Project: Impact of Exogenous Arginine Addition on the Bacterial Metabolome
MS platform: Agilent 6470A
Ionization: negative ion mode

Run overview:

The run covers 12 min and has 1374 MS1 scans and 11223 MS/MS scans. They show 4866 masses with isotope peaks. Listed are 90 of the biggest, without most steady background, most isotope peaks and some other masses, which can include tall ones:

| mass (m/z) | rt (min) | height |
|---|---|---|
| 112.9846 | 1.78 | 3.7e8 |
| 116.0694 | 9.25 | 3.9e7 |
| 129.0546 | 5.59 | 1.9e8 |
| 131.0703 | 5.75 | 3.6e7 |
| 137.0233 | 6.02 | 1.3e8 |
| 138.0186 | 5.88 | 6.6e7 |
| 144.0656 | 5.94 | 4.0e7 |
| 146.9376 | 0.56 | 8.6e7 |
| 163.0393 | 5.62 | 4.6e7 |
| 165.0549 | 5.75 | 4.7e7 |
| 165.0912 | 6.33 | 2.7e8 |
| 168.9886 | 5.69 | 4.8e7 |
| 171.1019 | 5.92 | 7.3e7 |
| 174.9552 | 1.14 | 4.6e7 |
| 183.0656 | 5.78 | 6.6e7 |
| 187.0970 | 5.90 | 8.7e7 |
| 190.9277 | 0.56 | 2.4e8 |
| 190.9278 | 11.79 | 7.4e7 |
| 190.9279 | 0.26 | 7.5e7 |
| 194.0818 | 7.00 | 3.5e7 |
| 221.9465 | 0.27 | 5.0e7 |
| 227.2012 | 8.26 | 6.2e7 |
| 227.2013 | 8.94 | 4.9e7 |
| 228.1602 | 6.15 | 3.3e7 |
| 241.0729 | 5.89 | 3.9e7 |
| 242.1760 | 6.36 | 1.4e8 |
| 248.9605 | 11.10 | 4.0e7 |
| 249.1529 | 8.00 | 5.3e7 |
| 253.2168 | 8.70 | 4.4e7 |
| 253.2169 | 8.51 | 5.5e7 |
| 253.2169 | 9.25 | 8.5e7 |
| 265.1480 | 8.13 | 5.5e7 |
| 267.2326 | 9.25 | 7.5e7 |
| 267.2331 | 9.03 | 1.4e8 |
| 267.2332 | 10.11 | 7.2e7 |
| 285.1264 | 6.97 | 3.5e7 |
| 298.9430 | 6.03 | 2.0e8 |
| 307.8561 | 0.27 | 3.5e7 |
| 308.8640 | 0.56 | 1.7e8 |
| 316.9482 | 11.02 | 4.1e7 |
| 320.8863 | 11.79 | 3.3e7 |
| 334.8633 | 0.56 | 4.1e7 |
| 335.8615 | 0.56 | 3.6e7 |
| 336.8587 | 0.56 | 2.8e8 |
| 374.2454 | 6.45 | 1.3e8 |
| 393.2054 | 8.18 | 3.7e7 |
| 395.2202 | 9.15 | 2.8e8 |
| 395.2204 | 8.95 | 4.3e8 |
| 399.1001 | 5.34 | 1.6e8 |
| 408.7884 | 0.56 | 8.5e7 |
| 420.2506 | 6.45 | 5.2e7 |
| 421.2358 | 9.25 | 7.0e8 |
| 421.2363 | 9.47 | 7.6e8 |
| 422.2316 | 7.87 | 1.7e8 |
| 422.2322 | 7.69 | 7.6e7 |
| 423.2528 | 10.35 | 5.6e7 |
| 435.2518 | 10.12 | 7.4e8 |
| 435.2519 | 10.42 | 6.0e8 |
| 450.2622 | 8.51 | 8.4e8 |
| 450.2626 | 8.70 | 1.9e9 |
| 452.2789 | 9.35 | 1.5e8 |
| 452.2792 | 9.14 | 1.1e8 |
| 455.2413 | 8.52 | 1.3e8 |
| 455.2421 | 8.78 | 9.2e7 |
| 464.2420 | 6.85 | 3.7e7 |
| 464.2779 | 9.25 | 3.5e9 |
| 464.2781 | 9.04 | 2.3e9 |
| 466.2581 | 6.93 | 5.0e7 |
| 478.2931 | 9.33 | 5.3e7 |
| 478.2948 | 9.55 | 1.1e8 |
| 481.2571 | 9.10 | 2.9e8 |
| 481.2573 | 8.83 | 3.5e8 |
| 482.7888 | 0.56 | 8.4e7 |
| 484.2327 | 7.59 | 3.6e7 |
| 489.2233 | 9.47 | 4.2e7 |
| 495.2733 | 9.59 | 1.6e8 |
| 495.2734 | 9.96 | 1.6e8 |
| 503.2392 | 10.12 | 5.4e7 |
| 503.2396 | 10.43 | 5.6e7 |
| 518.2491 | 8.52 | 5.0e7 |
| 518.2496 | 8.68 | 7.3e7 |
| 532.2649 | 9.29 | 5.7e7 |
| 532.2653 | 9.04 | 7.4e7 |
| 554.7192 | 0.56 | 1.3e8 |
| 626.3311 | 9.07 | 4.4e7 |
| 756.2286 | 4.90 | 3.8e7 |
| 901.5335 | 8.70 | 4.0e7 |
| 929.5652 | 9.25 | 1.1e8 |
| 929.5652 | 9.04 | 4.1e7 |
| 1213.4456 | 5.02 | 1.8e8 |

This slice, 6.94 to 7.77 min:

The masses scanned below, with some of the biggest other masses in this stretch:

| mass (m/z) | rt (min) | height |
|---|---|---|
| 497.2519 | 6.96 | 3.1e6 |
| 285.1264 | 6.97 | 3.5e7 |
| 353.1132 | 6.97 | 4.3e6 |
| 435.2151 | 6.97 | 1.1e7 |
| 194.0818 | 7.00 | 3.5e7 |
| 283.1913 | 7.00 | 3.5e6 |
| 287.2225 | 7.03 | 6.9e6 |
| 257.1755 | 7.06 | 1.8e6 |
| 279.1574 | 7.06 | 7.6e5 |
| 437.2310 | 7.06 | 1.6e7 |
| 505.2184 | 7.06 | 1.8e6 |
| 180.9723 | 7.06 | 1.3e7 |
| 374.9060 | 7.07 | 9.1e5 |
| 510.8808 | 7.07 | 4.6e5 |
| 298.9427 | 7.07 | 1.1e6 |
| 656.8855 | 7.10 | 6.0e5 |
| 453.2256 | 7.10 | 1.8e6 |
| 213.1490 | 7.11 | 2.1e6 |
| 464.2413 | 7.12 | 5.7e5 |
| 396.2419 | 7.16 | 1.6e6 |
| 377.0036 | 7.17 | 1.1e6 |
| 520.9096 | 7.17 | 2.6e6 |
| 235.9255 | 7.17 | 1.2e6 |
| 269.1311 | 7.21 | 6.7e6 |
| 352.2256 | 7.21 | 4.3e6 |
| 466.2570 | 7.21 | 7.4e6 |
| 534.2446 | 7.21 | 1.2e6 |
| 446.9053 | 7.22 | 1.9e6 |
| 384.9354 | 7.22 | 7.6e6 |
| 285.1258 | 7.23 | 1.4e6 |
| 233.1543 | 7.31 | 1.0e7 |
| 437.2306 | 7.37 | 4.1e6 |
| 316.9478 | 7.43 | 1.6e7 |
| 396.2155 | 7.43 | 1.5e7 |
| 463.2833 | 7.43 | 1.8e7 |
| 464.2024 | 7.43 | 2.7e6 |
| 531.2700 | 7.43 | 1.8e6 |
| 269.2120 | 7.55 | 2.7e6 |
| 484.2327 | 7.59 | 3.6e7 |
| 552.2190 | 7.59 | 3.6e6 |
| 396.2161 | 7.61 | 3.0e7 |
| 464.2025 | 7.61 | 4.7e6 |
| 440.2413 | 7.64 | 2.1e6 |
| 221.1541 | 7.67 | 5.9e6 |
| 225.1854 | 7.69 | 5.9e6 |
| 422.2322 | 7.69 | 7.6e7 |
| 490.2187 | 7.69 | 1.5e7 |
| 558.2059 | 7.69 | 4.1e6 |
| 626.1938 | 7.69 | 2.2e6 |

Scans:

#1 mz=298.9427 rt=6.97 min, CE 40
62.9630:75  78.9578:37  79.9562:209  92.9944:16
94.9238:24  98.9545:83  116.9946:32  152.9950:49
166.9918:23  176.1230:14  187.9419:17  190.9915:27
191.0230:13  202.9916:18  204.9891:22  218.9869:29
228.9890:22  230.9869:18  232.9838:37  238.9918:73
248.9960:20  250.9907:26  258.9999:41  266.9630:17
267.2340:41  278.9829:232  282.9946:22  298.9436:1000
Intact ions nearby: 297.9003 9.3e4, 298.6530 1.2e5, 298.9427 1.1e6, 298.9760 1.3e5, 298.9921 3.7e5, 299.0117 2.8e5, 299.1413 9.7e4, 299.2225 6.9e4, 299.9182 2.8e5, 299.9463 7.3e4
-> Reads as inorganic or metal-containing ion. A better scan would help confirm this. (p = 0.78) The spectrum may be mixed.

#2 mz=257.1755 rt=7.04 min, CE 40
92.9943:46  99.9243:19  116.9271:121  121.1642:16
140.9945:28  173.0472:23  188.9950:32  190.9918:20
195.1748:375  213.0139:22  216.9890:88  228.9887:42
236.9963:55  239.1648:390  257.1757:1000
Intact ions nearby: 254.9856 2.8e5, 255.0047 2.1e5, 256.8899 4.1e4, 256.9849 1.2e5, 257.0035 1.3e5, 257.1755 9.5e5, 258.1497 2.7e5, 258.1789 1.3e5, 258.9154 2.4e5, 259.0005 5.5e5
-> Tentatively Tetradecanedioic acid, O=C(O)CCCCCCCCCCCCC(=O)O or a related isomer (C14H26O4, [M-H]-). (p = 0.52). Class: Fatty Acyls.
Annotated peaks:
195.1748 C13H23O- (loss of CH2O3)
239.1648 C14H23O3- (loss of H2O)
257.1757 precursor

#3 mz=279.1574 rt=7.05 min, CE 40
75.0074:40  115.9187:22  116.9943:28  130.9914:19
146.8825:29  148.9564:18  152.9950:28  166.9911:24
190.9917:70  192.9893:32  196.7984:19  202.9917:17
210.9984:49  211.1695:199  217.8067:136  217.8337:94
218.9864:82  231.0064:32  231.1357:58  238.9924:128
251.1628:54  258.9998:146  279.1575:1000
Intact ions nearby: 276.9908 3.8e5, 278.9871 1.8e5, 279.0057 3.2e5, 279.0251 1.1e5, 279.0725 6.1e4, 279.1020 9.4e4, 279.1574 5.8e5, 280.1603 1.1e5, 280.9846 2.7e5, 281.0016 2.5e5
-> Appears at about the same time as scan 2, and the two masses fit one molecule, C14H26O4, as [M-H]- there and [M+Na-2H]- here. The ion is then C14H24NaO4-.

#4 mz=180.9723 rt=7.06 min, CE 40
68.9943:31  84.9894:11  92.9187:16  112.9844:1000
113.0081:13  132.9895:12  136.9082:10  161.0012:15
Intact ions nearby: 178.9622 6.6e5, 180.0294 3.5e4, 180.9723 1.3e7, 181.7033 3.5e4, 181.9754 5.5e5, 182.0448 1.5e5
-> Reads as inorganic or metal-containing ion. (p = 0.80)

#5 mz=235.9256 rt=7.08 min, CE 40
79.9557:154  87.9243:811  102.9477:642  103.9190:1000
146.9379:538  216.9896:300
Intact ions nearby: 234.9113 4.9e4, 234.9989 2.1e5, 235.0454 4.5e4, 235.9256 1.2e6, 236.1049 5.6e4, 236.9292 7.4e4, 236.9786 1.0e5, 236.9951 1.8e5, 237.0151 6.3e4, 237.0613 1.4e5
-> Reads as inorganic or metal-containing ion. (p = 0.80)

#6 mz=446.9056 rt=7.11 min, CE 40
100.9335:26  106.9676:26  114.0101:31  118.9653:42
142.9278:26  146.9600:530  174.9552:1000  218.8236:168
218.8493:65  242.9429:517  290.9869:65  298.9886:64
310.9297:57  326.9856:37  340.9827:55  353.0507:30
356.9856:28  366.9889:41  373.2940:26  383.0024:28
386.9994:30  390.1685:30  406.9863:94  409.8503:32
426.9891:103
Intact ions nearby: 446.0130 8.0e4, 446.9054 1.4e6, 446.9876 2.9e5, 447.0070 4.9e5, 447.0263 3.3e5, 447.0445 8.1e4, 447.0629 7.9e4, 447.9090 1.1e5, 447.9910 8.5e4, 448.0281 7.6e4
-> Reads as inorganic or metal-containing ion. (p = 0.80)

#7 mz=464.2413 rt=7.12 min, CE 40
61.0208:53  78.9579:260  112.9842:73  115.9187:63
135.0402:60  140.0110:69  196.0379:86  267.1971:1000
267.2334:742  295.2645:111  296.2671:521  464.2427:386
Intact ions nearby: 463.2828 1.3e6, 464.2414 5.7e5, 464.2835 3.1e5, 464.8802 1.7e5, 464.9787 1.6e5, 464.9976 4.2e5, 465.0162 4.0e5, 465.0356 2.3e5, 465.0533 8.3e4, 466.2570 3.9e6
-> Probably PE 16:1, C21H40NO8P, as [M-H]-. (p = 0.86) The spectrum may be mixed.
Annotated peaks:
78.9579 O3P-
140.0110 C2H7NO4P-
267.2334 C17H31O2-
295.2645 C19H35O2-
464.2427 precursor

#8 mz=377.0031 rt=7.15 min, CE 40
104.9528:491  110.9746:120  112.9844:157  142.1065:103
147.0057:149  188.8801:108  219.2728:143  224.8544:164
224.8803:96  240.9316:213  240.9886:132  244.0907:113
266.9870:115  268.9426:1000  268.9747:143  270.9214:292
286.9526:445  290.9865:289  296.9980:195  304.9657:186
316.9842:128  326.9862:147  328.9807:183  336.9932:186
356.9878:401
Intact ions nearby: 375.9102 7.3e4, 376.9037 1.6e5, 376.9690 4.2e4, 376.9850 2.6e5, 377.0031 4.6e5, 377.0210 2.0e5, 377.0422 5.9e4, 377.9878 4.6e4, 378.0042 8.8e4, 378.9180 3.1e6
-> Reads as inorganic or metal-containing ion. (p = 0.80) The spectrum may be mixed.

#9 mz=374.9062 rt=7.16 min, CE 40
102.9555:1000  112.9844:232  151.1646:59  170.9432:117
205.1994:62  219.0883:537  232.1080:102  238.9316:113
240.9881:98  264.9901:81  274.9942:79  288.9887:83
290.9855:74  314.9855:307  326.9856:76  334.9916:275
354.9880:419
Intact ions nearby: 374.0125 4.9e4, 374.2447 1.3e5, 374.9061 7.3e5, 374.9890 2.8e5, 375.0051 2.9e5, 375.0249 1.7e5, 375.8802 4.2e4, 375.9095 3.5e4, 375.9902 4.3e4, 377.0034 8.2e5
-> Reads as inorganic or metal-containing ion. A better scan would help confirm this. (p = 0.78) The spectrum may be mixed.

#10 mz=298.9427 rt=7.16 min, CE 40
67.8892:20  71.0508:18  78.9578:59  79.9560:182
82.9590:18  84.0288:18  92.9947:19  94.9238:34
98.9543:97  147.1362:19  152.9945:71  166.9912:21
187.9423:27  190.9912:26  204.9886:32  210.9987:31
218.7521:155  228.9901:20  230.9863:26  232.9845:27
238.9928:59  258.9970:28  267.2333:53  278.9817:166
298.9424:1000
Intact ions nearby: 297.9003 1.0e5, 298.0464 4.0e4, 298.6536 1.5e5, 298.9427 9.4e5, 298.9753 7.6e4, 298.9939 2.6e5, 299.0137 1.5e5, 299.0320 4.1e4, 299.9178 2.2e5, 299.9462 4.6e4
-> Reads as inorganic or metal-containing ion. (p = 0.80)

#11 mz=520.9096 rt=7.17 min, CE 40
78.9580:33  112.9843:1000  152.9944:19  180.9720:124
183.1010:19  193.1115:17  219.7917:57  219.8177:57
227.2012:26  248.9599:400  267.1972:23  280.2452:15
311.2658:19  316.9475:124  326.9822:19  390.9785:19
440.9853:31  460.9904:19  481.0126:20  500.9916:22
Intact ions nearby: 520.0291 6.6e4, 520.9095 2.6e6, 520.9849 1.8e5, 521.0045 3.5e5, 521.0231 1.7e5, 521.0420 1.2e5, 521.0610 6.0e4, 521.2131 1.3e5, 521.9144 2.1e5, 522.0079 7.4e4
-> Reads as inorganic or metal-containing ion. (p = 0.80)

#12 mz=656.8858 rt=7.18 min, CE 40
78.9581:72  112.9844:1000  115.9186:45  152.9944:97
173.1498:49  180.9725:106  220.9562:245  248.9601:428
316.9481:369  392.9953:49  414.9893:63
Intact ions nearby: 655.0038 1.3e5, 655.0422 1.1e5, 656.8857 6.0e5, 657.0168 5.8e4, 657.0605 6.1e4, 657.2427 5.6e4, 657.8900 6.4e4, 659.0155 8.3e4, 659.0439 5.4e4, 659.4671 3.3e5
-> Reads as inorganic or metal-containing ion. (p = 0.80)

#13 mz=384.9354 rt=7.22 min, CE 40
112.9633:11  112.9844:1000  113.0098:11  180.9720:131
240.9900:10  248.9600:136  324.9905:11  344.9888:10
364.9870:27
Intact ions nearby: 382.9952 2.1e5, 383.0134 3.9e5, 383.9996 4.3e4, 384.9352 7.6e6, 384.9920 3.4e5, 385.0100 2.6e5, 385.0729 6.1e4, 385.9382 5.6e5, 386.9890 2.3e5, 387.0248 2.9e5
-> Reads as salt cluster ion (C6O6F9Na2-). (p = 0.96)

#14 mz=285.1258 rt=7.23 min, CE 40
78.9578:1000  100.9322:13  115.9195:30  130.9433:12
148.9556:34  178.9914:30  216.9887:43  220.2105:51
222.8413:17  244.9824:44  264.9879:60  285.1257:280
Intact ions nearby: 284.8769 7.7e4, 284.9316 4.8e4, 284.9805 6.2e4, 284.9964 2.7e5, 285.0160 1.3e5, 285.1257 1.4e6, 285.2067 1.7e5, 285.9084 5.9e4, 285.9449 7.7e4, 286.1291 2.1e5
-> Likely formula C14H23O4P ([M-H]-, ion C14H22O4P-). (p = 0.76). Class: Organic phosphoric acids and derivatives.
Candidates for C14H23O4P [M-H]-, with the chance of each:
(4-octylphenyl) dihydrogen phosphate, CCCCCCCCc1ccc(OP(=O)(O)O)cc1 (0.09)
(2,4-ditert-butylphenyl) dihydrogen phosphate, CC(C)(C)c1ccc(OP(=O)(O)O)c(C(C)(C)C)c1 (0.07)
none of these (0.84)
Annotated peaks:
78.9578 O3P-
285.1257 precursor

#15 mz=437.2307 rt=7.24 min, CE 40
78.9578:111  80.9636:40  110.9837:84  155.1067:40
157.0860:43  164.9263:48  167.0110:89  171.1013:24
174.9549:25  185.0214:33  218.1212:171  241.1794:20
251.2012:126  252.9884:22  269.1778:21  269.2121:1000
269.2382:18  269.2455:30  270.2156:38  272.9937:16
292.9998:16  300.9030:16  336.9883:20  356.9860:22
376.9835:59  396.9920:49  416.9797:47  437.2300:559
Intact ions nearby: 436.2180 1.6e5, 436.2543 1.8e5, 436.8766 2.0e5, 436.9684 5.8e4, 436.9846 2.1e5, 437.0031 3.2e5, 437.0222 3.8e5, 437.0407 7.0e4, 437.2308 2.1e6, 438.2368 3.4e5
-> Ion formula probably C20H38O8P-. (p = 0.71).
Annotated peaks:
78.9578 O3P-
110.9837 CH4O4P-
155.1067 C9H15O2-
157.0860 C8H13O3-
251.2012 C16H27O2-
269.2121 C16H29O3-
437.2300 precursor

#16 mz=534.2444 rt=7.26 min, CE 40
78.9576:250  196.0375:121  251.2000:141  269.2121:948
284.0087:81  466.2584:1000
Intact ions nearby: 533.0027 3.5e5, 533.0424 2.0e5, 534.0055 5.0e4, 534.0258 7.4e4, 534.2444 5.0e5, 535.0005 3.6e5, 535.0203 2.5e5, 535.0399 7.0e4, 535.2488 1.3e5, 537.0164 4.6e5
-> Formula candidates: C24H41NO10P- 0.48. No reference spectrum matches.

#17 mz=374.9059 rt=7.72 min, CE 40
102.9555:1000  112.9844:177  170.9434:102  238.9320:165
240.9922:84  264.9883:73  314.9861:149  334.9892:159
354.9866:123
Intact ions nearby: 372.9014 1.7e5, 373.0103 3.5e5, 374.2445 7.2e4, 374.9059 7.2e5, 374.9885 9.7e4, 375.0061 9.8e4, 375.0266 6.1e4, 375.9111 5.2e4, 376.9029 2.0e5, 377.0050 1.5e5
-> Reads as inorganic or metal-containing ion. A better scan would help confirm this. (p = 0.78)

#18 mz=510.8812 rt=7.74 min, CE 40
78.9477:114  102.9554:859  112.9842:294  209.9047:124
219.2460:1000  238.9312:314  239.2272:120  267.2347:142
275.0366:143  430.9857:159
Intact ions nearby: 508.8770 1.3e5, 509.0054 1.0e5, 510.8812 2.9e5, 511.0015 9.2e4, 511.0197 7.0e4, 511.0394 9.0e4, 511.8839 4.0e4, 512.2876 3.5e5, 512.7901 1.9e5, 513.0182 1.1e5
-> Reads as inorganic or metal-containing ion. A better scan would help confirm this. (p = 0.78)

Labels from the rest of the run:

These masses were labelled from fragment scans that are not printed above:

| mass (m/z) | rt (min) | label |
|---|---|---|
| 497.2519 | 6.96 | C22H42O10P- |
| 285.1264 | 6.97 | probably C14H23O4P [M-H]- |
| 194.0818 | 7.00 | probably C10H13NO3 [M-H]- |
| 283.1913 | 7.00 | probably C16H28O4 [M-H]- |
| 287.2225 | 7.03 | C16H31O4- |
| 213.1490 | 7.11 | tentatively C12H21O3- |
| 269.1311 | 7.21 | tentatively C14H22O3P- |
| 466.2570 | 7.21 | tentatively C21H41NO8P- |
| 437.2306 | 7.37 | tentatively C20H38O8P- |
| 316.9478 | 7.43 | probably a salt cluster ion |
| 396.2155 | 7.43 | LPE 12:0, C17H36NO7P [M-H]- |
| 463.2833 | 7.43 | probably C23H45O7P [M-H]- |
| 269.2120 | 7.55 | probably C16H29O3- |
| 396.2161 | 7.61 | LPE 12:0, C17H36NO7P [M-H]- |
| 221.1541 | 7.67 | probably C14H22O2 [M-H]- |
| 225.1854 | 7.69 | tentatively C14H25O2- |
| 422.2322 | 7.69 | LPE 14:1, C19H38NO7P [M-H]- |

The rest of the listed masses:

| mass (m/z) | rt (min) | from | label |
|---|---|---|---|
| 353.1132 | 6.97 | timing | probably [M-H+HCOONa]- of the molecule that gives 285.1264 (C14H23O4P) |
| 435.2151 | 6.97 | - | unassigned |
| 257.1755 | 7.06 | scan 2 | tentatively Tetradecanedioic acid or an isomer, C14H26O4 [M-H]- |
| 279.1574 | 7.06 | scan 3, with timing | probably [M+Na-2H]- of the molecule that gives 257.1755 (tentatively Tetradecanedioic acid or an isomer) |
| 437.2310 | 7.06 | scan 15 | tentatively C20H38O8P- |
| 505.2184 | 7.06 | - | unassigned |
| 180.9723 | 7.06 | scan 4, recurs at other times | probably an inorganic or metal-containing ion (perhaps background, or a peak's tail) |
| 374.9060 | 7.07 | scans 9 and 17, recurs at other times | probably an inorganic or metal-containing ion (perhaps background, or a peak's tail) |
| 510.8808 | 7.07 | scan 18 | probably an inorganic or metal-containing ion |
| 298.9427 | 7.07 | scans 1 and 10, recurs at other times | probably an inorganic or metal-containing ion (perhaps background, or a peak's tail) |
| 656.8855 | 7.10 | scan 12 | probably an inorganic or metal-containing ion |
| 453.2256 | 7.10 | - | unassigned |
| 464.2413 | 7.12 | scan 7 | likely PE 16:1, C21H40NO8P [M-H]- (the spectrum may be mixed) |
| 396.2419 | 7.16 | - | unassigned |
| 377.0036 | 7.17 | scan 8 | probably an inorganic or metal-containing ion |
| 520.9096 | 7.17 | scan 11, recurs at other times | probably an inorganic or metal-containing ion (perhaps background, or a peak's tail) |
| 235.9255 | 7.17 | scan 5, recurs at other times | probably an inorganic or metal-containing ion (perhaps background, or a peak's tail) |
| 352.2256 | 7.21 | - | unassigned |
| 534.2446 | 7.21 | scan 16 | unassigned |
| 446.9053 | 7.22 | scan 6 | probably an inorganic or metal-containing ion |
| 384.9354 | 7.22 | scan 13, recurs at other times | probably a salt cluster ion (perhaps background, or a peak's tail) |
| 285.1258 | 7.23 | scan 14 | probably C14H23O4P [M-H]- |
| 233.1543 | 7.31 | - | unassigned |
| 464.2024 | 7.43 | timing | probably [M-H+HCOONa]- of the molecule that gives 396.2155 (LPE 12:0) |
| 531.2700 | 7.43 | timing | probably [M-H+HCOONa]- of the molecule that gives 463.2833 (C23H45O7P) |
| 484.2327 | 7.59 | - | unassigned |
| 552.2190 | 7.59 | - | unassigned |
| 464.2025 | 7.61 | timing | probably [M-H+HCOONa]- of the molecule that gives 396.2161 (LPE 12:0) |
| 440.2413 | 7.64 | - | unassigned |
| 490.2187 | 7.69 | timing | probably [M-H+HCOONa]- of the molecule that gives 422.2322 (LPE 14:1) |
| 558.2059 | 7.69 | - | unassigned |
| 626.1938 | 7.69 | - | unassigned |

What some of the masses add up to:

- At 6.97 min, 2 masses probably come from one molecule, C14H23O4P: 285.1264 [M-H]- and 353.1132 [M-H+HCOONa]-.
- At 7.06 min, 2 masses probably come from one molecule, tentatively Tetradecanedioic acid or an isomer (C14H26O4): 257.1755 [M-H]- and 279.1574 [M+Na-2H]-.
- At 7.43 min, 2 masses probably come from one molecule, LPE 12:0 (C17H36NO7P): 396.2155 [M-H]- and 464.2024 [M-H+HCOONa]-.
- At 7.43 min, 2 masses probably come from one molecule, C23H45O7P: 463.2833 [M-H]- and 531.2700 [M-H+HCOONa]-.
- At 7.61 min, 2 masses probably come from one molecule, LPE 12:0 (C17H36NO7P): 396.2161 [M-H]- and 464.2025 [M-H+HCOONa]-.
- At 7.69 min, 2 masses probably come from one molecule, LPE 14:1 (C19H38NO7P): 422.2322 [M-H]- and 490.2187 [M-H+HCOONa]-.